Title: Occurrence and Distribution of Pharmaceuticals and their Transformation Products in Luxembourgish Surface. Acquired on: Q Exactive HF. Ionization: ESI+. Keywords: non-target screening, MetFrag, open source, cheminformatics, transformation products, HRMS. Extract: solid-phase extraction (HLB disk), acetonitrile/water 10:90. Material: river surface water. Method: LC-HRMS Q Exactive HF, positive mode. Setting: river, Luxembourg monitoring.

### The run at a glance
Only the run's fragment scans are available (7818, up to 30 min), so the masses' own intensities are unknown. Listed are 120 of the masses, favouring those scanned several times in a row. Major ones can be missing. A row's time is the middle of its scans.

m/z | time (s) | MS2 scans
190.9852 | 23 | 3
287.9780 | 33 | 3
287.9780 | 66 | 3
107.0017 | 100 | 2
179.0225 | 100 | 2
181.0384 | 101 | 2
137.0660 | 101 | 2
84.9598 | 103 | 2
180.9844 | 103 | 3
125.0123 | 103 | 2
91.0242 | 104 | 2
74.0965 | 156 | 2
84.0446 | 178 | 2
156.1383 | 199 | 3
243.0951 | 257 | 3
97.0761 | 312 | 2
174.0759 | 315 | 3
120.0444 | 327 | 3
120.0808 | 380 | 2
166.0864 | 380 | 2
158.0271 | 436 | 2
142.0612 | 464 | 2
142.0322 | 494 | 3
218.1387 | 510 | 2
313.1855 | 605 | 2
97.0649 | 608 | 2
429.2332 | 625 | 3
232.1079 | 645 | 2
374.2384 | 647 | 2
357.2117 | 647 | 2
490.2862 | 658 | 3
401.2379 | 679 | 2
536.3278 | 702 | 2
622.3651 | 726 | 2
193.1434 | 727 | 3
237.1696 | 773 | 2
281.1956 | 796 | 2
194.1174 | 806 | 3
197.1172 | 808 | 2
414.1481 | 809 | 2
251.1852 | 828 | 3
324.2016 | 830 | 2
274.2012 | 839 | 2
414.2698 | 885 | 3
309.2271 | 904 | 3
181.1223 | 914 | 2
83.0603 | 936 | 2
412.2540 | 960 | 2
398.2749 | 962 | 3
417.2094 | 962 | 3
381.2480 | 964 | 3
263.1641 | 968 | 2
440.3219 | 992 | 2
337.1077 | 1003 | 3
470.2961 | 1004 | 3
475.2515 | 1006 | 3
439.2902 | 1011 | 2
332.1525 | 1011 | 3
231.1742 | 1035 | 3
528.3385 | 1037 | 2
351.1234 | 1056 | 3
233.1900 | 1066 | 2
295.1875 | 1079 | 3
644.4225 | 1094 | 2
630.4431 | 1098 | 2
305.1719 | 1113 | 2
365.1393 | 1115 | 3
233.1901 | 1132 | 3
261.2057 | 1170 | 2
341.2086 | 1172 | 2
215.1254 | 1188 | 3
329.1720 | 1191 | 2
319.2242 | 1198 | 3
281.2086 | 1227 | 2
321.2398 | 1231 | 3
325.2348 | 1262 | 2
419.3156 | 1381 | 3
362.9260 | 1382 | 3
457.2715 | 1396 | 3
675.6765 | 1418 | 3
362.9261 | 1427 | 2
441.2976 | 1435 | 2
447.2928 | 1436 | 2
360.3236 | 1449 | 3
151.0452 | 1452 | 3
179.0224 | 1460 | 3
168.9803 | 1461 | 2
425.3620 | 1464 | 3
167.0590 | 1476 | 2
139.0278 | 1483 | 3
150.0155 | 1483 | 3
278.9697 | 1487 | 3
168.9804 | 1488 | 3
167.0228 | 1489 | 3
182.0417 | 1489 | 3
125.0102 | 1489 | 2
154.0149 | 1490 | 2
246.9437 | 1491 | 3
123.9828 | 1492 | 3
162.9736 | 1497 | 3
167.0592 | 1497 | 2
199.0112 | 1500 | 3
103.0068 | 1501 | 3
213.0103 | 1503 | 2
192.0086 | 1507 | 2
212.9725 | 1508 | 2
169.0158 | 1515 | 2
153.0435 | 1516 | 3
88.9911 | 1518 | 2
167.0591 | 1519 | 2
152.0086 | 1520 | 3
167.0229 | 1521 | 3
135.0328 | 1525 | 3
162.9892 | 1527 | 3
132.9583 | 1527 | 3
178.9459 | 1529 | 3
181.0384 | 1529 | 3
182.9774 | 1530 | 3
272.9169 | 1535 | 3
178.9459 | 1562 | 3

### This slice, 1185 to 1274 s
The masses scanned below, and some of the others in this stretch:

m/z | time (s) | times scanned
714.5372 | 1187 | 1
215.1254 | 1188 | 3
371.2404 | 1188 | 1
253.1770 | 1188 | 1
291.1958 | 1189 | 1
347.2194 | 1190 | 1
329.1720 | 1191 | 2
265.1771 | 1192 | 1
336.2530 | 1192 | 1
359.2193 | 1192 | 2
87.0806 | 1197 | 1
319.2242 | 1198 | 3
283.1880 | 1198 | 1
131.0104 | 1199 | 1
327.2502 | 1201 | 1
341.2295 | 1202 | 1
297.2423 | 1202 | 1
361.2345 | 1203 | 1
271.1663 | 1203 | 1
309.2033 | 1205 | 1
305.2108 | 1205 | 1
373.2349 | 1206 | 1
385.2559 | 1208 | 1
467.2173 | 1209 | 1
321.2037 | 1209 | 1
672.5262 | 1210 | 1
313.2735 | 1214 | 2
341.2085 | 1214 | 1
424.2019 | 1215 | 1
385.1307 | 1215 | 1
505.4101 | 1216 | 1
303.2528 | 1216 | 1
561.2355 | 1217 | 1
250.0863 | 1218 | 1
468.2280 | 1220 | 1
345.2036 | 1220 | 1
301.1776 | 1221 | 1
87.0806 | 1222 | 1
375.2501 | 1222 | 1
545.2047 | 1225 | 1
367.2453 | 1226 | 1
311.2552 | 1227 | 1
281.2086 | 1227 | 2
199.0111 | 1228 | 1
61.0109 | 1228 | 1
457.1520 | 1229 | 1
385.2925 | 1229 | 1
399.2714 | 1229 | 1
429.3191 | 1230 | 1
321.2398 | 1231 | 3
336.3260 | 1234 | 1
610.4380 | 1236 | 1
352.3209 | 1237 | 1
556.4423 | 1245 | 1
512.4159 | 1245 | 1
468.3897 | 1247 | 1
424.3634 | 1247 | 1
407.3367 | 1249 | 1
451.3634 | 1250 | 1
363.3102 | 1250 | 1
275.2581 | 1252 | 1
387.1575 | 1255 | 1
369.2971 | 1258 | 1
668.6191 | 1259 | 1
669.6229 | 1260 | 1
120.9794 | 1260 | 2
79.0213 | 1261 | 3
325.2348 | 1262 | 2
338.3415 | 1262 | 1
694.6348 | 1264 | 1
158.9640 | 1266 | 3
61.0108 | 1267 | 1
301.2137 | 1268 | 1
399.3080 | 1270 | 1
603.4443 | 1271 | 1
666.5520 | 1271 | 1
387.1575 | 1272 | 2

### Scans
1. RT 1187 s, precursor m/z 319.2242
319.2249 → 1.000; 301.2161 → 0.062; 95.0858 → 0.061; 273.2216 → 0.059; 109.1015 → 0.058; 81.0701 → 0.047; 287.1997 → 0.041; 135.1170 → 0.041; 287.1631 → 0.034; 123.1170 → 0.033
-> Likely formula C18H32O3 ([M+Na]+, ion C18H32NaO3+).
Peaks: m/z 319.2249 C18H32NaO3+ precursor; m/z 287.1997 C17H28NaO2+ (loss of CH4O); m/z 135.1170 C10H15+; m/z 123.1170 C9H15+; m/z 109.1015 C8H13+; m/z 95.0858 C7H11+; m/z 81.0701 C6H9+

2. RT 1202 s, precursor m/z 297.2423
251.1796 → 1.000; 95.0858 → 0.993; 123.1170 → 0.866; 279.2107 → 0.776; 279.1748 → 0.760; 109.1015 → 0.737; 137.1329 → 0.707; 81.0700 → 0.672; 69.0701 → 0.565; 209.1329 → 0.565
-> This mass peaks at the same time as that of scan 1, and the two masses fit one molecule, C18H32O3, as [M+Na]+ there and [M+H]+ here. The ion is then C18H33O3+.
Candidates for C18H32O3 [M+H]+, with the chance of each: CC(=O)OCCC1C(C)(O)CCC2C(C)(C)CCCC21C 0.09; CC(=O)C(O)CC1C(C)(O)CCC2C(C)(C)CCCC21C 0.08; CC(=O)OCCC1(O)C(C)CCC2C(C)(C)CCCC21C 0.05; COC(=O)CCC1C(C)(O)CCC2C(C)(C)CCCC21C 0.04; not listed 0.74
Peaks: m/z 137.1329 C10H17+; m/z 123.1170 C9H15+; m/z 109.1015 C8H13+; m/z 95.0858 C7H11+; m/z 81.0700 C6H9+; m/z 69.0701 C5H9+

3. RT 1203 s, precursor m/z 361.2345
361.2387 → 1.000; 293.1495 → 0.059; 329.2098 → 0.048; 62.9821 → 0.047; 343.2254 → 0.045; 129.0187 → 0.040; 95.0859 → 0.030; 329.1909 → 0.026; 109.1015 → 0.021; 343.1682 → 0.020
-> Neutral losses: H2O to 343.2254, CH4O to 329.2098. Small ions: 129.0187 C5H5O4+, 109.1015 C8H13+, 95.0859 C7H11+.

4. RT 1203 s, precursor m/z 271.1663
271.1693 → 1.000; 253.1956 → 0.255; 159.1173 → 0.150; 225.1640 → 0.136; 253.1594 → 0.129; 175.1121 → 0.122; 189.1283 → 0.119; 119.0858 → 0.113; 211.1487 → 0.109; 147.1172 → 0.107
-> Best ion formula, uncertain: C16H24NaO2+. Another ion of the same compound would help confirm this.
Peaks: m/z 271.1693 C16H24NaO2+ precursor; m/z 211.1487 C16H19+; m/z 189.1283 C13H17O+ (loss of C3H7NaO); m/z 175.1121 C12H15O+ (loss of C4H9NaO); m/z 159.1173 C12H15+; m/z 147.1172 C11H15+; m/z 119.0858 C9H11+

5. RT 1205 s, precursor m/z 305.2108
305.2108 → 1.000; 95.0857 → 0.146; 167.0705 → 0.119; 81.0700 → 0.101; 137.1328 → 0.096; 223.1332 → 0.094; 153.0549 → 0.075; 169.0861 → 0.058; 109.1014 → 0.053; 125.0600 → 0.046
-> Composition C19H29O3+; not identified further.
Peaks: m/z 305.2108 C19H29O3+ precursor; m/z 223.1332 C13H19O3+ (loss of C6H10); m/z 169.0861 C9H13O3+; m/z 167.0705 C9H11O3+; m/z 153.0549 C8H9O3+; m/z 137.1328 C10H17+; m/z 125.0600 C7H9O2+; m/z 109.1014 C8H13+; m/z 95.0857 C7H11+; m/z 81.0700 C6H9+

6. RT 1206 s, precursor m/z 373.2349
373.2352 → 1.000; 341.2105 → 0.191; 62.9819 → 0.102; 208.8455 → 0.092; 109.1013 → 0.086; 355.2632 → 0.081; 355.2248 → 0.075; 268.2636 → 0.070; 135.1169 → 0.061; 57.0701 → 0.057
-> Best ion formula, uncertain: C21H34NaO4+.

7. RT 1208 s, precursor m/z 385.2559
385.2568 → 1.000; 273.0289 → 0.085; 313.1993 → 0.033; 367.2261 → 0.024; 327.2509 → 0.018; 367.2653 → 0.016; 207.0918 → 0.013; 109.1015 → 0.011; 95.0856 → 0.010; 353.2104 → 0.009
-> Best ion formula, uncertain: C19H38NaO6+. Another ion of the same compound would help confirm this.

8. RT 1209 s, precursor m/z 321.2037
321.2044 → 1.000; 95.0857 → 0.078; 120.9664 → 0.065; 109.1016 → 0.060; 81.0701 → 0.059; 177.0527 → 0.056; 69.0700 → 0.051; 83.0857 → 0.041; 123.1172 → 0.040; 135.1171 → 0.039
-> Small ions: 135.1171 C10H15+, 123.1172 C9H15+, 109.1016 C8H13+, 95.0857 C7H11+, 83.0857 C6H11+, 81.0701 C6H9+, 69.0700 C5H9+.

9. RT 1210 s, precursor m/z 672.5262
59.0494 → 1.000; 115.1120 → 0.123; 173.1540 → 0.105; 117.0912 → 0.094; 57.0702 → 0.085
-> Likely formula C34H70O11 ([M+NH4]+, ion C34H74NO11+). Likely class: Organooxygen compounds.
Candidates for C34H70O11 [M+NH4]+, with the chance of each: CCCCOC(C)COC(C)COC(C)COC(C)COC(C)COC(C)COC(C)COC(C)COC(C)COC(C)CO 0.20; CCCCOCC(C)OCC(C)OCC(C)OCC(C)OCC(C)OCC(C)OCC(C)OCC(C)OCC(C)OCC(C)O (in silico) 0.18; not listed 0.62
Peaks: m/z 173.1540 C10H21O2+; m/z 117.0912 C6H13O2+; m/z 115.1120 C7H15O+; m/z 59.0494 C3H7O+; m/z 57.0702 C4H9+

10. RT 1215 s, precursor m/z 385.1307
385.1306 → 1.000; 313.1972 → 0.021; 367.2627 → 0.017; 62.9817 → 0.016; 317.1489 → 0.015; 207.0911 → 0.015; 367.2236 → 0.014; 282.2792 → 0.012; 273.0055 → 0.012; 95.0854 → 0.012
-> Small ions: 95.0854 C7H11+.

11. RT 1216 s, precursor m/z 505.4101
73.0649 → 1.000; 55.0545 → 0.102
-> Ranked ion formulas (unconfirmed): C28H57O7+ 0.87. If right, neutral C28H56O7, [M+H]+. Under C28H57O7+: peaks explained: 73.0649 C4H9O+, 55.0545 C4H7+.

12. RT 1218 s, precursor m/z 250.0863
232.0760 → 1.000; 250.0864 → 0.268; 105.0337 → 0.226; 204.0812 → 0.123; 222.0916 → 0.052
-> Likely formula C16H11NO2 ([M+H]+, ion C16H12NO2+).
Candidates for C16H11NO2 [M+H]+, with the chance of each: 2-Cyano-3,3-diphenylacrylic acid, N#CC(C(=O)O)=C(c1ccccc1)c1ccccc1 0.34; not listed 0.66
Peaks: m/z 250.0864 C16H12NO2+ precursor; m/z 232.0760 C16H10NO+ (loss of H2O); m/z 222.0916 C15H12NO+ (loss of CO); m/z 204.0812 C15H10N+ (loss of CH2O2); m/z 105.0337 C7H5O+

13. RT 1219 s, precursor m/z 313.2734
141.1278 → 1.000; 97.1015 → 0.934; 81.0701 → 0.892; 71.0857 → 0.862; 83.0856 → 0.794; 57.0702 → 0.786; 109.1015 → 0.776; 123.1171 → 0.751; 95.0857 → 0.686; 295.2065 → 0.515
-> Composition C19H37O3+; not identified further.
Peaks: m/z 141.1278 C9H17O+; m/z 123.1171 C9H15+; m/z 109.1015 C8H13+; m/z 97.1015 C7H13+; m/z 95.0857 C7H11+; m/z 83.0856 C6H11+; m/z 81.0701 C6H9+; m/z 71.0857 C5H11+; m/z 57.0702 C4H9+

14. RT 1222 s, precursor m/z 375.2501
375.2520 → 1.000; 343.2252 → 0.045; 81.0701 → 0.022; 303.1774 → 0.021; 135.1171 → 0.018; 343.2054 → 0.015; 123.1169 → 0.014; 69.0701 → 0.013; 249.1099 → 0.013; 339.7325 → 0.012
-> Neutral losses: CH4O to 343.2252. Small ions: 135.1171 C10H15+, 123.1169 C9H15+, 81.0701 C6H9+, 69.0701 C5H9+.

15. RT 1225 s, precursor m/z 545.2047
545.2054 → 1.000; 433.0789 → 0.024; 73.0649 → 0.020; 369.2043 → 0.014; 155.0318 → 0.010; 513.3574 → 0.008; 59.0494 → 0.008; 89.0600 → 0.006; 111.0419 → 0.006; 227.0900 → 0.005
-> Small ions: 89.0600 C4H9O2+, 73.0649 C4H9O+, 59.0494 C3H7O+. Commonly read as 89.0600 (polyethylene glycol unit), though other structures fit.

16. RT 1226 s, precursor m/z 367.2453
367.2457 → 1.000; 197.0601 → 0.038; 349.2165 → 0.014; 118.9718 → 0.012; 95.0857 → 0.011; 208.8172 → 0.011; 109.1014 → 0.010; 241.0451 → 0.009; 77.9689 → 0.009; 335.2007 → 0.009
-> Small ions: 109.1014 C8H13+, 95.0857 C7H11+.

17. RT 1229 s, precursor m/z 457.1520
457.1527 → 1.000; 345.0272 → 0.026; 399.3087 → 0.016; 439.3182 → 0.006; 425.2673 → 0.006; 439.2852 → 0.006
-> Best ion formula, uncertain: C24H26ClN2O5+.

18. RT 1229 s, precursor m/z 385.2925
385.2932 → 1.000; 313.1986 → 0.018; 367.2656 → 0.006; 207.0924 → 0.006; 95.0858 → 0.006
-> Likely formula C20H42O5 ([M+Na]+, ion C20H42NaO5+). Likely class: Organooxygen compounds. Another ion of the same compound would help confirm this.
Peaks: m/z 385.2932 C20H42NaO5+ precursor; m/z 313.1986 C15H30NaO5+ (loss of C5H12); m/z 95.0858 C7H11+

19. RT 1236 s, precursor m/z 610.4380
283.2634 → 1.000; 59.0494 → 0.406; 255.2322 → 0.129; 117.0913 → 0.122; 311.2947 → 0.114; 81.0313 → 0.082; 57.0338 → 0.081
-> Small ions: 117.0913 C6H13O2+, 59.0494 C3H7O+, 57.0338 C3H5O+.

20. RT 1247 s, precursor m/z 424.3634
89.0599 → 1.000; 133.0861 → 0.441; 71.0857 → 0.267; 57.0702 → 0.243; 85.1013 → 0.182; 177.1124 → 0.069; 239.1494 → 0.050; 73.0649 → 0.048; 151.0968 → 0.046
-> Tentatively Laureth-5, CCCCCCCCCCCCOCCOCCOCCOCCOCCO or a related isomer (C22H46O6, [M+NH4]+).
Peaks: m/z 239.1494 C10H23O6+; m/z 151.0968 C6H15O4+; m/z 85.1013 C6H13+; m/z 73.0649 C4H9O+; m/z 71.0857 C5H11+; m/z 57.0702 C4H9+

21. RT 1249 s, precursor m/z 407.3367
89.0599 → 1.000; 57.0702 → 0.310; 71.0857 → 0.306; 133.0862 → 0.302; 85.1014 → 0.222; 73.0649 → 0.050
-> Appears at about the same time as scan 20, and together they fit one molecule, C22H46O6, as [M+NH4]+ there and [M+H]+ here. [M+H]+ of Laureth-5 (C22H46O6); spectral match. CCCCCCCCCCCCOCCOCCOCCOCCOCCO Chain isomers are possible.
Peaks: m/z 85.1014 C6H13+; m/z 73.0649 C4H9O+; m/z 71.0857 C5H11+; m/z 57.0702 C4H9+

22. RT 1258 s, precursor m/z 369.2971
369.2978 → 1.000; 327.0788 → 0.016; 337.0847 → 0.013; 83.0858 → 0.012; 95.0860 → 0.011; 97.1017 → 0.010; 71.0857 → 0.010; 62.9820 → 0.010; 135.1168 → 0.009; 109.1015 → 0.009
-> Best ion formula, uncertain: C20H42NaO4+. Another ion of the same compound would help confirm this.

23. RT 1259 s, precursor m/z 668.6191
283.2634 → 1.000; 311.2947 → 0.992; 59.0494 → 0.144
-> Best ion formula, uncertain: C41H82NO5+.
Peaks: m/z 311.2947 C20H39O2+; m/z 283.2634 C18H35O2+; m/z 59.0494 C3H7O+

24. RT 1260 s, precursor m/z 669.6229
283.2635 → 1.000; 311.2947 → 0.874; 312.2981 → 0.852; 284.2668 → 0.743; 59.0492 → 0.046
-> Best ion formula, uncertain: C41H82NO5+.

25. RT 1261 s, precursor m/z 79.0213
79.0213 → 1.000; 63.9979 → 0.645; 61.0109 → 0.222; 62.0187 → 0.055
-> Dimethyl sulfoxide, C[S+](C)[O-]; C2H6OS, [M+H]+. No standard was run.
Candidates for C2H6OS [M+H]+, with the chance of each: Dimethyl sulfoxide, C[S+](C)[O-] 0.90; not listed 0.10
Peaks: m/z 79.0213 C2H7OS+ precursor; m/z 61.0109 C2H5S+ (loss of H2O)

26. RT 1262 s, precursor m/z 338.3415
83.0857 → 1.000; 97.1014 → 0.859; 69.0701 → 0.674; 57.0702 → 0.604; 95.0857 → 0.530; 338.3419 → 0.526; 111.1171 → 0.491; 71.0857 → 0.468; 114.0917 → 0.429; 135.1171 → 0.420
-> Likely formula C22H43NO ([M+H]+, ion C22H44NO+). Likely class: Fatty Acyls.
Peaks: m/z 338.3419 C22H44NO+ precursor; m/z 135.1171 C10H15+; m/z 114.0917 C6H12NO+; m/z 111.1171 C8H15+; m/z 97.1014 C7H13+; m/z 95.0857 C7H11+; m/z 83.0857 C6H11+; m/z 71.0857 C5H11+; m/z 69.0701 C5H9+; m/z 57.0702 C4H9+

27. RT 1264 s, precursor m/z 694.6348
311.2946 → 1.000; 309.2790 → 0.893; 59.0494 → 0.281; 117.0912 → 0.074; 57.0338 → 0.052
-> Best ion formula, uncertain: C43H84NO5+.
Candidates for C43H84NO5 [M]+, with the chance of each: CCCCCCCCC=CCCCCCCCC(=O)OCC[N+](C)(CCO)CCOC(=O)CCCCCCCCCCCCCCCCC 0.48; not listed 0.52
Peaks: m/z 311.2946 C20H39O2+; m/z 309.2790 C20H37O2+; m/z 117.0912 C6H13O2+; m/z 59.0494 C3H7O+; m/z 57.0338 C3H5O+

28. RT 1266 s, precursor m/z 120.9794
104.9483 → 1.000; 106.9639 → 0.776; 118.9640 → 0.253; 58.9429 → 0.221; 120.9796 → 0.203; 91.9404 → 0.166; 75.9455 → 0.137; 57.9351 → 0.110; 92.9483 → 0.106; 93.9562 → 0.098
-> Likely inorganic or metal-containing ion.

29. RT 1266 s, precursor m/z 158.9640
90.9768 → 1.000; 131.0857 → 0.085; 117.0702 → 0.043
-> Likely salt cluster ion.

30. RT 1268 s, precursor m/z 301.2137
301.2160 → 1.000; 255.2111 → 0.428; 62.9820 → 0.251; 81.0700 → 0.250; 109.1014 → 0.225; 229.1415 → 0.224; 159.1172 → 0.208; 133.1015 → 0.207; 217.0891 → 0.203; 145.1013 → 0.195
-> Composition C18H30NaO2+; not identified further. Another ion of the same compound would help confirm this.

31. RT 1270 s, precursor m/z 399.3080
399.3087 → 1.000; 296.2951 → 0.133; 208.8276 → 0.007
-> Best ion formula, uncertain: C21H44NaO5+. Another ion of the same compound would help confirm this.

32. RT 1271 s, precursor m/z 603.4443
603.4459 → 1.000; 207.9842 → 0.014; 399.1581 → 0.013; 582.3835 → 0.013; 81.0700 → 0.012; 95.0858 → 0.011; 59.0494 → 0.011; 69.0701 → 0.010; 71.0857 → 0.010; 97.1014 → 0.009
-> Likely formula C31H64O9 ([M+Na]+, ion C31H64NaO9+). Another ion of the same compound would help confirm this.
Peaks: m/z 603.4459 C31H64NaO9+ precursor; m/z 97.1014 C7H13+; m/z 95.0858 C7H11+; m/z 81.0700 C6H9+; m/z 71.0857 C5H11+; m/z 69.0701 C5H9+; m/z 59.0494 C3H7O+

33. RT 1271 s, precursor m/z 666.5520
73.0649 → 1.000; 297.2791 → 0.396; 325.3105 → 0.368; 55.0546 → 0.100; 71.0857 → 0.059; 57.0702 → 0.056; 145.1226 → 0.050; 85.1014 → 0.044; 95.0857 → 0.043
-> Tentatively CCCCCCCCCCCCCCCC(=O)OCCOCCOCCOCCOCCOCCOCCOCCCCCC or a related isomer (C36H72O9, [M+NH4]+). This scan alone may not settle the call.
Peaks: m/z 325.3105 C21H41O2+; m/z 297.2791 C19H37O2+; m/z 145.1226 C8H17O2+; m/z 95.0857 C7H11+; m/z 85.1014 C6H13+; m/z 73.0649 C4H9O+; m/z 71.0857 C5H11+; m/z 57.0702 C4H9+; m/z 55.0546 C4H7+

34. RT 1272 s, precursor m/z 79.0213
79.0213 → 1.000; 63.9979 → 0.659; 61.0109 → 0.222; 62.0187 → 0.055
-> Dimethyl sulfoxide, C[S+](C)[O-]; C2H6OS, [M+H]+. No standard was run.
Candidates for C2H6OS [M+H]+, with the chance of each: Dimethyl sulfoxide, C[S+](C)[O-] 0.90; not listed 0.10
Peaks: m/z 79.0213 C2H7OS+ precursor; m/z 61.0109 C2H5S+ (loss of H2O)

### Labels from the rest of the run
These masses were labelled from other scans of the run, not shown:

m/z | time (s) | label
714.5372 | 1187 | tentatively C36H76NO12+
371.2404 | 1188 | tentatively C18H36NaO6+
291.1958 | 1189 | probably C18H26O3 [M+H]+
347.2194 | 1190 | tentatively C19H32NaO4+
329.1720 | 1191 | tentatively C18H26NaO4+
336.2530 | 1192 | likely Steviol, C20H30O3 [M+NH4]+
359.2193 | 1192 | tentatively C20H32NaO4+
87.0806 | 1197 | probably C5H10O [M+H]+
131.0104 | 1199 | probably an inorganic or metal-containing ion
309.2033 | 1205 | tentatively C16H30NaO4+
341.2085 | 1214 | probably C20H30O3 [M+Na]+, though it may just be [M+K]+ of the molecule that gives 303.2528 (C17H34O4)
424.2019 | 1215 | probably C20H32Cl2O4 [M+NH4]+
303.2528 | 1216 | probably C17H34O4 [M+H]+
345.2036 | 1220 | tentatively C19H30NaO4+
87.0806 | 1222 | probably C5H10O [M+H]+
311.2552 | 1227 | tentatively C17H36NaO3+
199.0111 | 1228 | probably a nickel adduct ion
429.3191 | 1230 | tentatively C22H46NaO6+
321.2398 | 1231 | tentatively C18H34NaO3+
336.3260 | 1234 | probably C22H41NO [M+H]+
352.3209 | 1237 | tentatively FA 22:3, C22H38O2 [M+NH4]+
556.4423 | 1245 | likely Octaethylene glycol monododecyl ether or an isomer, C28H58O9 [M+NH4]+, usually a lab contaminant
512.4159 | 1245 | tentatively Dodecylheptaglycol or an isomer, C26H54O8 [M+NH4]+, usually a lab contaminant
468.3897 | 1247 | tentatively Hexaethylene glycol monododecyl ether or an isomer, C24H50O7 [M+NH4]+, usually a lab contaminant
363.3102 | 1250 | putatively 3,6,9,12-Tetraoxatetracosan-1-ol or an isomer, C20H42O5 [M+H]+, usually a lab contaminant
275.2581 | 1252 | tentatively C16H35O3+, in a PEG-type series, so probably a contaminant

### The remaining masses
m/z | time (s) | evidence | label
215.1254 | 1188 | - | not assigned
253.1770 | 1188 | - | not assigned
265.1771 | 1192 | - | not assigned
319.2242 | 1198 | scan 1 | probably C18H32O3 [M+Na]+
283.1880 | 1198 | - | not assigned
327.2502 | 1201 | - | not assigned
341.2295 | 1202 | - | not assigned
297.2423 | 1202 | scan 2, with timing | probably [M+H]+ of the molecule that gives 319.2242 (C18H32O3)
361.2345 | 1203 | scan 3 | not assigned
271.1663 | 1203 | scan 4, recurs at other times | tentatively C16H24NaO2+ (perhaps background, or a peak's tail)
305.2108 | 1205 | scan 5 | C19H29O3+
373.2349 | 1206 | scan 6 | tentatively C21H34NaO4+
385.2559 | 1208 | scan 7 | tentatively C19H38NaO6+
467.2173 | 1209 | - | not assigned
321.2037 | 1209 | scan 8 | not assigned
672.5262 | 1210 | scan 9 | probably C34H70O11 [M+NH4]+
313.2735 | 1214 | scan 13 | C19H37O3+
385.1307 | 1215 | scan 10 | not assigned
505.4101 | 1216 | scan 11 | not assigned
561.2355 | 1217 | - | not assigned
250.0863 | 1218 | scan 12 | probably C16H11NO2 [M+H]+
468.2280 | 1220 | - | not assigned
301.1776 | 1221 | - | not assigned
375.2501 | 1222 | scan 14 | not assigned
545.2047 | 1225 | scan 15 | not assigned
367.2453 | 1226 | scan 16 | not assigned
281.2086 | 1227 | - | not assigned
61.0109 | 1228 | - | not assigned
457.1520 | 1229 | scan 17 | tentatively C24H26ClN2O5+
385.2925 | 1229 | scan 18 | probably C20H42O5 [M+Na]+
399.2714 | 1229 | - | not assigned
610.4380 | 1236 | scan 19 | not assigned
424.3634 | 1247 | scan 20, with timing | probably [M+NH4]+ of the molecule that gives 407.3367 (putatively Laureth-5 or an isomer), usually a lab contaminant
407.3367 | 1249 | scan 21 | putatively Laureth-5 or an isomer, C22H46O6 [M+H]+, usually a lab contaminant
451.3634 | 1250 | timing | probably [M+H]+ of the molecule that gives 468.3897 (tentatively Hexaethylene glycol monododecyl ether or an isomer), usually a lab contaminant
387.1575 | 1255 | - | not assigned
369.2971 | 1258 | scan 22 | tentatively C20H42NaO4+
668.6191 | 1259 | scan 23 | tentatively C41H82NO5+
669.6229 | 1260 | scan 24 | perhaps an isotope peak of C41H82NO5+
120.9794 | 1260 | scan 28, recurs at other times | probably an inorganic or metal-containing ion (perhaps background, or a peak's tail)
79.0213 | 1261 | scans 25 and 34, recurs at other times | Dimethyl sulfoxide, C2H6OS [M+H]+, usually a lab contaminant (perhaps background, or a peak's tail)
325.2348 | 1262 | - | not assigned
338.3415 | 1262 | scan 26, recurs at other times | probably C22H43NO [M+H]+ (perhaps background, or a peak's tail)
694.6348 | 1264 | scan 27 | tentatively C43H84NO5+
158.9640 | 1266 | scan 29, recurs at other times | probably a salt cluster ion (perhaps background, or a peak's tail)
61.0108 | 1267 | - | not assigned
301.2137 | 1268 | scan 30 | probably C18H30NaO2+
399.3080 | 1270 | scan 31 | tentatively C21H44NaO5+
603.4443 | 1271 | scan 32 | probably C31H64O9 [M+Na]+
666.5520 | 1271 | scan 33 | tentatively CCCCCCCCCCCCCCCC(=O)OCCOCCOCCOCCOCCOCCOCCOCCCCCC or an isomer, C36H72O9 [M+NH4]+, usually a lab contaminant
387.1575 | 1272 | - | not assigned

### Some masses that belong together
- At 1198 s, 2 masses probably come from one molecule, C18H32O3: 319.2242 [M+Na]+ and 297.2423 [M+H]+.
- At 1247 s, 2 masses probably come from one molecule, tentatively Hexaethylene glycol monododecyl ether or an isomer (C24H50O7), usually a lab contaminant: 468.3897 [M+NH4]+ and 451.3634 [M+H]+.
- At 1249 s, 2 masses probably come from one molecule, putatively Laureth-5 or an isomer (C22H46O6), usually a lab contaminant: 407.3367 [M+H]+ and 424.3634 [M+NH4]+.